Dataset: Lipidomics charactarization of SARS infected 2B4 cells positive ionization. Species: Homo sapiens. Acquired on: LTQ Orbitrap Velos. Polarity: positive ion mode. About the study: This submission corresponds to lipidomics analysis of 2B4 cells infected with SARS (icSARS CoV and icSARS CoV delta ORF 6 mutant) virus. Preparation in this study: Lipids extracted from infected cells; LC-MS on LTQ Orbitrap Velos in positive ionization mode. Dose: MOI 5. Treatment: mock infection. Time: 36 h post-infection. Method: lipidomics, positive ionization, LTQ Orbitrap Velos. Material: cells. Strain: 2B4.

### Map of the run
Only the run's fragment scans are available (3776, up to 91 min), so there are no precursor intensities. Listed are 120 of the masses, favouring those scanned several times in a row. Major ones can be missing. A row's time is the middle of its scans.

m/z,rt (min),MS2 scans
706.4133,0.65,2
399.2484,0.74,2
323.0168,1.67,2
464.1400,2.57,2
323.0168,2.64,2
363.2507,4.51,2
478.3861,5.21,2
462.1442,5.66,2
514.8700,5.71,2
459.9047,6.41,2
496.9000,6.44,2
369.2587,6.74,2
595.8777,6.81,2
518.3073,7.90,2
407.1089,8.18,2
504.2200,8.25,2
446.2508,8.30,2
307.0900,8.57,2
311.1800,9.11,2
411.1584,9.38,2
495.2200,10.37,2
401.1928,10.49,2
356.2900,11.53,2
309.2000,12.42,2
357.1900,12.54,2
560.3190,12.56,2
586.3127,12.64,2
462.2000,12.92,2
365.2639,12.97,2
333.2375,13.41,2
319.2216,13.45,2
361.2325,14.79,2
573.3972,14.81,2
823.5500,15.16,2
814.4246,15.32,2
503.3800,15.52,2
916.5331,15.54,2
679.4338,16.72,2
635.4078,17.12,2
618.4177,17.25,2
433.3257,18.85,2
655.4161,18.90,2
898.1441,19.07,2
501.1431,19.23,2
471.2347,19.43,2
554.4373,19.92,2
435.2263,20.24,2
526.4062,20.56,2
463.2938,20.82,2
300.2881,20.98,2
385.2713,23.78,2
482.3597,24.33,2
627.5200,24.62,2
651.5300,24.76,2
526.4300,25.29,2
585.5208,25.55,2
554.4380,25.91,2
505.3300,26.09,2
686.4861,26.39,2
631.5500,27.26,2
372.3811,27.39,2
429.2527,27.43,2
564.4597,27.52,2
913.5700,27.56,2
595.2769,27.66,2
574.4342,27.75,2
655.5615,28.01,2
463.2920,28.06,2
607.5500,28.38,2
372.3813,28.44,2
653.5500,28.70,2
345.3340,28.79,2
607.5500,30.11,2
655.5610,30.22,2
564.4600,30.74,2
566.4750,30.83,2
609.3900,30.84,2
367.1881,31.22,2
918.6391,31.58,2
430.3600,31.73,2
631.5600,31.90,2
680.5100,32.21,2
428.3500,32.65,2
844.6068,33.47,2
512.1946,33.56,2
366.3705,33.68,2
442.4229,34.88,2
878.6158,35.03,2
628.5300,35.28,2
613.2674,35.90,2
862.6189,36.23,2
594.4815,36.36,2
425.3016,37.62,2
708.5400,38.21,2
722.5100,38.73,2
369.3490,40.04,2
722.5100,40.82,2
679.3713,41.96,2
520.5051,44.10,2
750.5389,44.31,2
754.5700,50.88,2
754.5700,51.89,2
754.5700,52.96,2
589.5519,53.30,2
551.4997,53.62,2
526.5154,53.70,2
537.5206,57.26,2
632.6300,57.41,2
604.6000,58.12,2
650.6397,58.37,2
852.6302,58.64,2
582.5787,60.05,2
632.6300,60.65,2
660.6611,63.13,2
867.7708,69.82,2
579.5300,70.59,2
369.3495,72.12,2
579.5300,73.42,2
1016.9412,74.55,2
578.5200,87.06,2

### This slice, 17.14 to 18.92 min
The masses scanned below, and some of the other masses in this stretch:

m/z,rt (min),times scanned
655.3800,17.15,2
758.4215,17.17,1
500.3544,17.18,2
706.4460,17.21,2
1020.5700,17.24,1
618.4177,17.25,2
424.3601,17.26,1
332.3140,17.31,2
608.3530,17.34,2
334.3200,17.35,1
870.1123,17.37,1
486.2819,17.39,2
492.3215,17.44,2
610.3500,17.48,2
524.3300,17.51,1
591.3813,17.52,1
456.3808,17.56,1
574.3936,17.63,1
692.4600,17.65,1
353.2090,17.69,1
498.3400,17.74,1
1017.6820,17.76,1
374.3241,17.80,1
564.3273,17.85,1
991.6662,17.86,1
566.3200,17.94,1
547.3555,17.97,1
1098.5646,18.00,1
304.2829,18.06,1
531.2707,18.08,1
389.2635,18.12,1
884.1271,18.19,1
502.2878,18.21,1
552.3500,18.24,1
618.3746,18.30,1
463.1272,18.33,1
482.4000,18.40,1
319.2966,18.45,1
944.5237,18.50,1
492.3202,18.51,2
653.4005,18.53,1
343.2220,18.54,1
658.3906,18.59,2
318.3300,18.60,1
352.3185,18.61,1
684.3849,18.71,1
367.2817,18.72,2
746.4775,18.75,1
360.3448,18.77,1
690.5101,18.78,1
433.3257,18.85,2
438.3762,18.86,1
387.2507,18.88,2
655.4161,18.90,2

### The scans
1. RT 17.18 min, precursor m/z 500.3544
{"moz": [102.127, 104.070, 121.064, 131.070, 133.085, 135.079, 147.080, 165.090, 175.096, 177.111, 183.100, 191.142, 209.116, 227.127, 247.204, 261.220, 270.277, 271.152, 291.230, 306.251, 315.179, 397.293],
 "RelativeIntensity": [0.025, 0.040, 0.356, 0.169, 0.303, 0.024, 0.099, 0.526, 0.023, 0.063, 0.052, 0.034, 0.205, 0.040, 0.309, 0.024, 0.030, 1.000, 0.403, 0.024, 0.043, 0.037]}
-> Tentatively CCCCCCCCCc1ccc(OCCOCCOCCOCCOCCC(=O)OC)cc1 or a related isomer (C27H46O7, [M+NH4]+).
Structure candidates for C27H46O7 [M+NH4]+, most likely first:
0.41 CCCCCCCCCc1ccc(OCCOCCOCCOCCOCCC(=O)OC)cc1
0.04 CCCCCCCCCc1ccc(OCCOCCOCCOCCOCCCC(=O)O)cc1
0.55 something else
Peak assignments:
121.064 C8H9O+
131.070 C6H11O3+
147.080 C10H11O+
165.090 C10H13O2+
183.100 C10H15O3+
209.116 C12H17O3+
227.127 C12H19O4+
247.204 C17H27O+
271.152 C14H23O5+
291.230 C19H31O2+
315.179 C16H27O6+ (loss of C11H23NO)

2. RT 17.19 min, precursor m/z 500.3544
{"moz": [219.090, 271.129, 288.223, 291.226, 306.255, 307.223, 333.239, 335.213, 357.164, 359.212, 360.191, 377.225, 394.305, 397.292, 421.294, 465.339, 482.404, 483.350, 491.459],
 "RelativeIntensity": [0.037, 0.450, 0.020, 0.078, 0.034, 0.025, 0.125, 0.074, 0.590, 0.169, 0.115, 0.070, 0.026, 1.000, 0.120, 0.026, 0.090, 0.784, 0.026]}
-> Best ion formula, uncertain: C27H50NO7+. A better scan would help confirm this. Some main peaks are unassigned, so the spectrum may be mixed.

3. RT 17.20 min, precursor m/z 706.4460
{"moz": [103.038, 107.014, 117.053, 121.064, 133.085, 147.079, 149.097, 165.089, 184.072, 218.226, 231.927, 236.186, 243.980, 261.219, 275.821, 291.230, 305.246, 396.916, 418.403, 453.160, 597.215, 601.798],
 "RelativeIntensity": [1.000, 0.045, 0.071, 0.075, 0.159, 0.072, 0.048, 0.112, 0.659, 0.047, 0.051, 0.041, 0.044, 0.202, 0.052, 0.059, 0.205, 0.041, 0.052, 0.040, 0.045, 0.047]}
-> Low-mass fragments fit 121.064 C8H9O+, 103.038 C4H7O3+.

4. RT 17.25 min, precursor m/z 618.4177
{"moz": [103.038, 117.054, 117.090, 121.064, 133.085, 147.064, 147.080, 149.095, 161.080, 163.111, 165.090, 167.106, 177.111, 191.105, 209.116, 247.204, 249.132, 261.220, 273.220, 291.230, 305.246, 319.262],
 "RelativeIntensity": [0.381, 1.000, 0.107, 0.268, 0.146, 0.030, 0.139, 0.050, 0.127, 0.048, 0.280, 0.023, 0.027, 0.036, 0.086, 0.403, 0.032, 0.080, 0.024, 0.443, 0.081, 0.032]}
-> Tentatively CCCCCCCCCc1ccc(OCCOCCOCCOCCOCCOCCOCCOCC(=O)OC)cc1 or a related isomer (C32H56O10, [M+NH4]+).
Structure candidates for C32H56O10 [M+NH4]+, most likely first:
0.35 CCCCCCCCCc1ccc(OCCOCCOCCOCCOCCOCCOCCOCC(=O)OC)cc1
0.23 CCCCCCCCCc1ccc(OCCOCCOCCOCCOCCOCCOCCOCCC(=O)O)cc1
0.42 something else
Peak assignments:
103.038 C4H7O3+
117.054 C5H9O3+
117.090 C6H13O2+
121.064 C8H9O+
133.085 C6H13O3+
147.080 C10H11O+
149.095 C10H13O+
161.080 C7H13O4+
163.111 C11H15O+
165.090 C10H13O2+
209.116 C12H17O3+
247.204 C17H27O+
261.220 C18H29O+
291.230 C19H31O2+
305.246 C20H33O2+

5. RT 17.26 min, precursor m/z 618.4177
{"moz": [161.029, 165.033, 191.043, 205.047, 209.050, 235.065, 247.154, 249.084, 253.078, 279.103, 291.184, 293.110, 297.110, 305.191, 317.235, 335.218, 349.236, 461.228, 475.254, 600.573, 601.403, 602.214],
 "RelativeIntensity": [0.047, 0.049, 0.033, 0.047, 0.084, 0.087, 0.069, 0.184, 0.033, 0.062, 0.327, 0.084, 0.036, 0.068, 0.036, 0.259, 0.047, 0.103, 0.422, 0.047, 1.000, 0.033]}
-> Best ion formula, uncertain: C32H60NO10+. A better scan would help confirm this.

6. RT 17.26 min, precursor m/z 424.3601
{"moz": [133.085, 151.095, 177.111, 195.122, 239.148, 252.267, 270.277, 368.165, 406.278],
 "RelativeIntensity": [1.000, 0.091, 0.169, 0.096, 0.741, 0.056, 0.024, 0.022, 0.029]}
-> Likely Laureth-5, CCCCCCCCCCCCOCCOCCOCCOCCOCCO or a close isomer (C22H46O6, [M+NH4]+). Class: Organooxygen compounds.
Structure candidates for C22H46O6 [M+NH4]+, most likely first:
0.43 Laureth-5, CCCCCCCCCCCCOCCOCCOCCOCCOCCO
0.17 CCCCCCCCCCC(C)OCCOCCOCCOCCOCCO
0.04 CCCCCCCCCC(CC)OCCOCCOCCOCCOCCO
0.03 CCCCCCCC(CCCC)OCCOCCOCCOCCOCCO
0.33 something else
Peak assignments:
151.095 C6H15O4+
195.122 C8H19O5+
239.148 C10H23O6+ (loss of C12H27N)

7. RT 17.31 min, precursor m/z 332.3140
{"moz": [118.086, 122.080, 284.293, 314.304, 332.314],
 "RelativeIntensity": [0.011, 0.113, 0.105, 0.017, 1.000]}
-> Best ion formula, uncertain: C19H42NO3+.
Peak assignments:
118.086 C5H12NO2+
122.080 C4H12NO3+
284.293 C18H38NO+ (loss of CH4O2)
314.304 C19H40NO2+ (loss of H2O)
332.314 C19H42NO3+ (precursor)

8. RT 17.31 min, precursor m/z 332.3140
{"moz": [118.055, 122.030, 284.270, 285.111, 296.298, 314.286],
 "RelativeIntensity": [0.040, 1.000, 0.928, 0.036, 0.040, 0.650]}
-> Best ion formula, uncertain: C19H42NO3+. A better scan would help confirm this.

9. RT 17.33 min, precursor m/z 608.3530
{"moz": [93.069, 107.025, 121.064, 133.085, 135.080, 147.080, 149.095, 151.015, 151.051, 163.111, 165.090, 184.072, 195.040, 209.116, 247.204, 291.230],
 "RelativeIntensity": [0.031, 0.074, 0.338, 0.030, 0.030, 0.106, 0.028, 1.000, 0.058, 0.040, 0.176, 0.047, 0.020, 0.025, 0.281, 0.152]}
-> Ranked ion formulas (unconfirmed): C29H55NO10P+ 0.55. The first would be C29H54NO10P as [M+H]+. Under C29H55NO10P+: assigned ions: 291.230 C19H31O2+, 247.204 C17H27O+, 184.072 C5H15NO4P+, 165.090 C10H13O2+, 163.111 C11H15O+, 151.051 C5H12O3P+, 151.015 C4H8O4P+, 147.080 C10H11O+, 121.064 C8H9O+.

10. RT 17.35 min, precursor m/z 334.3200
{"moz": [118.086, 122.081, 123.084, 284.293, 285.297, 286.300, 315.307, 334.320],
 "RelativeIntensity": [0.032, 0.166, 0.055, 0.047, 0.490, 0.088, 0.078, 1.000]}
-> Low-mass fragments fit 122.081 C4H12NO3+, 118.086 C5H12NO2+.

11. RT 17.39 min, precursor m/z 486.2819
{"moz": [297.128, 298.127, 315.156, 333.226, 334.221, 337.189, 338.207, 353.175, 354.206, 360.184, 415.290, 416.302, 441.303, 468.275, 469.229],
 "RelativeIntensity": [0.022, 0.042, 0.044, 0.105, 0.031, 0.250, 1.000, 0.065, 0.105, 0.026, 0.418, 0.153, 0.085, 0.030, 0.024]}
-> Best ion formula, uncertain: C28H40NO6+.
Peak assignments:
298.127 C14H20NO6+ (loss of C14H20)
333.226 C17H33O6+ (loss of C11H7N)
338.207 C19H30O5+•
354.206 C22H28NO3+ (loss of C6H12O3)

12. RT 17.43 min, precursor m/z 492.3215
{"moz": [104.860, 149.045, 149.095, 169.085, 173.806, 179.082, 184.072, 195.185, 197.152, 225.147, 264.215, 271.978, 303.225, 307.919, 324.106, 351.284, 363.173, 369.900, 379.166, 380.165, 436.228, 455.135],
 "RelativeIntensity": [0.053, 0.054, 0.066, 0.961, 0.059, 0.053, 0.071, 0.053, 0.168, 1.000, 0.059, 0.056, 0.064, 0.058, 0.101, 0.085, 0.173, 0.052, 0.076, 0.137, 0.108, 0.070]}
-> Best ion formula, uncertain: C28H47NO4P+. A better scan would help confirm this.

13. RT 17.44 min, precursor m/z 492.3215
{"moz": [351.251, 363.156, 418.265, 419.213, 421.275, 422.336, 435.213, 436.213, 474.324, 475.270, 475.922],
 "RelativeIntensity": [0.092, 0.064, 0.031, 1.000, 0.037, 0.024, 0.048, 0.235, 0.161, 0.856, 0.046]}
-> Best ion formula, uncertain: C28H47NO4P+. A better scan would help confirm this. Some main peaks are unassigned, so the spectrum may be mixed.

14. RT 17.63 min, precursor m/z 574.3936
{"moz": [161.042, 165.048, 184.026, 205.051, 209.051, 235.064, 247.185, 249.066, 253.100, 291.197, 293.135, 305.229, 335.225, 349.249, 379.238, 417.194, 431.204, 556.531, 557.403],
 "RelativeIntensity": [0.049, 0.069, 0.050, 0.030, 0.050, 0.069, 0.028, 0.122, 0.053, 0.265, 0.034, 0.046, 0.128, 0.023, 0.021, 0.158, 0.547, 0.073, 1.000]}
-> Best ion formula, uncertain: C30H56NO9+. A better scan would help confirm this. Some main peaks are unassigned, so the spectrum may be mixed.

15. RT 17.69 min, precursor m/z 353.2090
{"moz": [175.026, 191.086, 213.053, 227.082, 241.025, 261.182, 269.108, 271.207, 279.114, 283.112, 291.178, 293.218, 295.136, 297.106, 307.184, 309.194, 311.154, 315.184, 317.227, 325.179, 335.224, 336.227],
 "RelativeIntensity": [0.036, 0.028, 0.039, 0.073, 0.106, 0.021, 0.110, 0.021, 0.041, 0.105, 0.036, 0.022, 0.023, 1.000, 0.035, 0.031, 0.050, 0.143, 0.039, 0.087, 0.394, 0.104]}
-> Best ion formula, uncertain: C23H29O3+. Another ion of the same compound would help confirm this. Some main peaks are unassigned, so the spectrum may be mixed.

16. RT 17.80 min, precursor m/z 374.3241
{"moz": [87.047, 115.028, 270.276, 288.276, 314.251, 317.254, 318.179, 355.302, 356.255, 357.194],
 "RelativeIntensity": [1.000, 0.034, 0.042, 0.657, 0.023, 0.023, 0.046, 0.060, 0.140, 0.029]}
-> Best ion formula, uncertain: C21H44NO4+. A better scan would help confirm this. Some main peaks are unassigned, so the spectrum may be mixed.

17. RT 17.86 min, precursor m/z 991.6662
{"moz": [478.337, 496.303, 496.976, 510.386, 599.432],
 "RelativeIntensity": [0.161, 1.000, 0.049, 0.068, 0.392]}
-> Best ion formula, uncertain: C48H101N2O14P2+.
Peak assignments:
478.337 C27H46N2O5+•
599.432 C30H63O11+

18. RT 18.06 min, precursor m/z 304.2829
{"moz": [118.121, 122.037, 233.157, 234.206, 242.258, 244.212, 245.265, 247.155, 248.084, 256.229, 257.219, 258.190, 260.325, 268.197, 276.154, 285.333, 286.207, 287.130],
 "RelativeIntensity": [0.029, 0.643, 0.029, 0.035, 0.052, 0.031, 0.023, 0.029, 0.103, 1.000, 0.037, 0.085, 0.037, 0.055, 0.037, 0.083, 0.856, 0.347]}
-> Best ion formula, uncertain: C17H38NO3+. A better scan would help confirm this.

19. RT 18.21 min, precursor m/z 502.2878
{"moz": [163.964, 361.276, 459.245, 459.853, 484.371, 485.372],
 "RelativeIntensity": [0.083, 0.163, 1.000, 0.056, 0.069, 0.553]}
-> Probably LPE 18:1, C23H46NO7P, as [M+Na]+.
Peak assignments:
459.245 C21H41NaO7P+ (loss of C2H5N)

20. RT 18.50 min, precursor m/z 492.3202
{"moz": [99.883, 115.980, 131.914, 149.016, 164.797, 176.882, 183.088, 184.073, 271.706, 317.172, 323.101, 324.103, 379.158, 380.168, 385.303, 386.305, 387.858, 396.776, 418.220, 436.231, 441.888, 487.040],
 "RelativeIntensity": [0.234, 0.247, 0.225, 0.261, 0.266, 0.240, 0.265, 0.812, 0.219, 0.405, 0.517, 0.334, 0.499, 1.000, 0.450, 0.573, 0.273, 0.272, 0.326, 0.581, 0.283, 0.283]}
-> Best ion formula, uncertain: C28H47NO4P+. Another ion of the same compound would help confirm this.

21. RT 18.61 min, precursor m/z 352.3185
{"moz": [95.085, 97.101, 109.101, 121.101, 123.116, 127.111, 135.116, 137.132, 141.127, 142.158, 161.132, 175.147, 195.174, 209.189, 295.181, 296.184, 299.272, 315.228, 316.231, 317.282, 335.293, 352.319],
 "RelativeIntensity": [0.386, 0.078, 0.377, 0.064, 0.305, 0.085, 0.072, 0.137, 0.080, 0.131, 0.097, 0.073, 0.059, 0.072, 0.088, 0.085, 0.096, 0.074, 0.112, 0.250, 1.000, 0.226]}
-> Ion formula C22H42NO2+; adduct and structure open.
Peak assignments:
95.085 C7H11+
97.101 C7H13+
109.101 C8H13+
121.101 C9H13+
123.116 C9H15+
127.111 C8H15O+
135.116 C10H15+
137.132 C10H17+
141.127 C9H17O+
142.158 C9H20N+
161.132 C12H17+
175.147 C13H19+
195.174 C13H23O+ (loss of C9H19NO)
209.189 C14H25O+ (loss of C8H17NO)
299.272 C22H35+ (loss of 2 H2O + NH3)
317.282 C22H37O+ (loss of H2O + NH3)
335.293 C22H39O2+ (loss of NH3)
352.319 C22H42NO2+ (precursor)

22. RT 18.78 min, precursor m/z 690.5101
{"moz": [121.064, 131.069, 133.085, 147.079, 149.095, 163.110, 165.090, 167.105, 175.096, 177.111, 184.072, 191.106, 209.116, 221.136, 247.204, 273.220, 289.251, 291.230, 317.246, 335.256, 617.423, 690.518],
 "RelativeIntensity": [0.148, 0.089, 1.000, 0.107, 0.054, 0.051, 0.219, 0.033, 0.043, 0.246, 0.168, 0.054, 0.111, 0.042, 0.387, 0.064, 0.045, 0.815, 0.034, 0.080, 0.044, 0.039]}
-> Likely formula C37H68O10 ([M+NH4]+, ion C37H72NO10+). Class: Phenol ethers.
Structure candidates for C37H68O10 [M+NH4]+, most likely first:
0.13 CCCCCCCCCc1ccc(OCCOCCOCCOCCOCCOCCOCCOCCOCCOCCCC)cc1
0.07 CCCCCCCCCc1ccc(OCCOCCOCCOCCOCCOCCOCCOCCOCCOC(C)(C)C)cc1 (in silico)
0.80 something else
Peak assignments:
121.064 C8H9O+
131.069 C6H11O3+
147.079 C10H11O+
149.095 C10H13O+
163.110 C11H15O+
165.090 C10H13O2+
175.096 C8H15O4+
191.106 C12H15O2+
209.116 C12H17O3+
247.204 C17H27O+
273.220 C19H29O+
289.251 C20H33O+
291.230 C19H31O2+
335.256 C21H35O3+
617.423 C33H61O10+ (loss of C4H11N)
690.518 C37H72NO10+ (precursor)

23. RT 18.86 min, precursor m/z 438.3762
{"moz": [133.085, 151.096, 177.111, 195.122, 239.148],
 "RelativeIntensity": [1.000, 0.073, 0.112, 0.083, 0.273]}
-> Likely formula C23H48O6 ([M+NH4]+, ion C23H52NO6+). Class: Organooxygen compounds.
Structure candidates for C23H48O6 [M+NH4]+, most likely first:
0.13 2-[2-[2-[2-(2-tridecoxyethoxy)ethoxy]ethoxy]ethoxy]ethanol, CCCCCCCCCCCCCOCCOCCOCCOCCOCCO
0.12 CCCCCCCCCCCC(C)OCCOCCOCCOCCOCCO (in silico)
0.75 something else
Peak assignments:
151.096 C6H15O4+
195.122 C8H19O5+
239.148 C10H23O6+ (loss of C13H29N)

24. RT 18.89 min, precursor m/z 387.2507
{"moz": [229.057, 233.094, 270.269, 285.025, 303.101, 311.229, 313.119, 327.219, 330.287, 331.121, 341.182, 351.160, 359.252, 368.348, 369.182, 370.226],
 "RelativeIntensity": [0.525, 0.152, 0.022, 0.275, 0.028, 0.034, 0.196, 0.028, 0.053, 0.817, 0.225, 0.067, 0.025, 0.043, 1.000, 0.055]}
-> Best ion formula, uncertain: C24H35O4+. A better scan would help confirm this. Some main peaks are unassigned, so the spectrum may be mixed.

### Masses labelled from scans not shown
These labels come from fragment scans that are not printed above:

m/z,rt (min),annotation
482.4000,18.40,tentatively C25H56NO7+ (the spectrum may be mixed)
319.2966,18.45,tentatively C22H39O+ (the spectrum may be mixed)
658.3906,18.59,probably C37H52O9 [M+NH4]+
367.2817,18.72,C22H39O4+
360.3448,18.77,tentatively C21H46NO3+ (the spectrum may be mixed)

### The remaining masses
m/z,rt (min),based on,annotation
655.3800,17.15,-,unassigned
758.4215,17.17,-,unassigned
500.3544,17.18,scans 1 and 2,"tentatively CCCCCCCCCc1ccc(OCCOCCOCCOCCOCCC(=O)OC)cc1 or an isomer, C27H46O7 [M+NH4]+, usually a lab contaminant"
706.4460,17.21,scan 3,unassigned
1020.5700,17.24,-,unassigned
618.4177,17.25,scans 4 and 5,"tentatively CCCCCCCCCc1ccc(OCCOCCOCCOCCOCCOCCOCCOCC(=O)OC)cc1 or an isomer, C32H56O10 [M+NH4]+, usually a lab contaminant"
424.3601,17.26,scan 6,"likely Laureth-5 or an isomer, C22H46O6 [M+NH4]+, usually a lab contaminant"
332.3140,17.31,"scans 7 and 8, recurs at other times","tentatively C19H42NO3+ (perhaps background, or a peak's tail)"
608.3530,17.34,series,"likely a PEG-type polymer or detergent, one of a series with steps of C2H4O"
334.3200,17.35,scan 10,unassigned
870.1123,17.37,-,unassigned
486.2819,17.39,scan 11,tentatively C28H40NO6+
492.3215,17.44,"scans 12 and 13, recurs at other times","tentatively C28H47NO4P+ (perhaps background, or a peak's tail)"
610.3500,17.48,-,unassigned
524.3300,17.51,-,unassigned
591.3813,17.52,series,"likely a PEG-type polymer or detergent, one of a series with steps of C2H4O"
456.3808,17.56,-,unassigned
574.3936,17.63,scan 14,tentatively C30H56NO9+ (the spectrum may be mixed)
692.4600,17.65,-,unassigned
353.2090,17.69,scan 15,tentatively C23H29O3+ (the spectrum may be mixed)
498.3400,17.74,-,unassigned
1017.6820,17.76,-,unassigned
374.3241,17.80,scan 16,tentatively C21H44NO4+ (the spectrum may be mixed)
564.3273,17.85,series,"likely a PEG-type polymer or detergent, one of a series with steps of C2H4O"
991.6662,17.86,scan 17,tentatively C48H101N2O14P2+
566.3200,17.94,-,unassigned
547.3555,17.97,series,"likely a PEG-type polymer or detergent, one of a series with steps of C2H4O"
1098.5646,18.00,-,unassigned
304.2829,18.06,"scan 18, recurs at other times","tentatively C17H38NO3+ (perhaps background, or a peak's tail)"
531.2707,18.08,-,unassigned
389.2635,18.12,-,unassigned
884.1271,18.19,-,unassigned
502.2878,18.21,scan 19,"likely LPE 18:1, C23H46NO7P [M+Na]+"
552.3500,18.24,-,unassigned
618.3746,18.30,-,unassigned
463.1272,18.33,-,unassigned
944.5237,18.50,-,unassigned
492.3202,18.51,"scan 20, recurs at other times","tentatively C28H47NO4P+ (perhaps background, or a peak's tail)"
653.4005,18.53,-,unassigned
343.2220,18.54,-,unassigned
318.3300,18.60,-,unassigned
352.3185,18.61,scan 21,C22H42NO2+
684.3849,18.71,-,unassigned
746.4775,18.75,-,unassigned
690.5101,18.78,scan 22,probably C37H68O10 [M+NH4]+
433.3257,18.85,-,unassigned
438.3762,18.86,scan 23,probably C23H48O6 [M+NH4]+
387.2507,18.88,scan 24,tentatively C24H35O4+ (the spectrum may be mixed)
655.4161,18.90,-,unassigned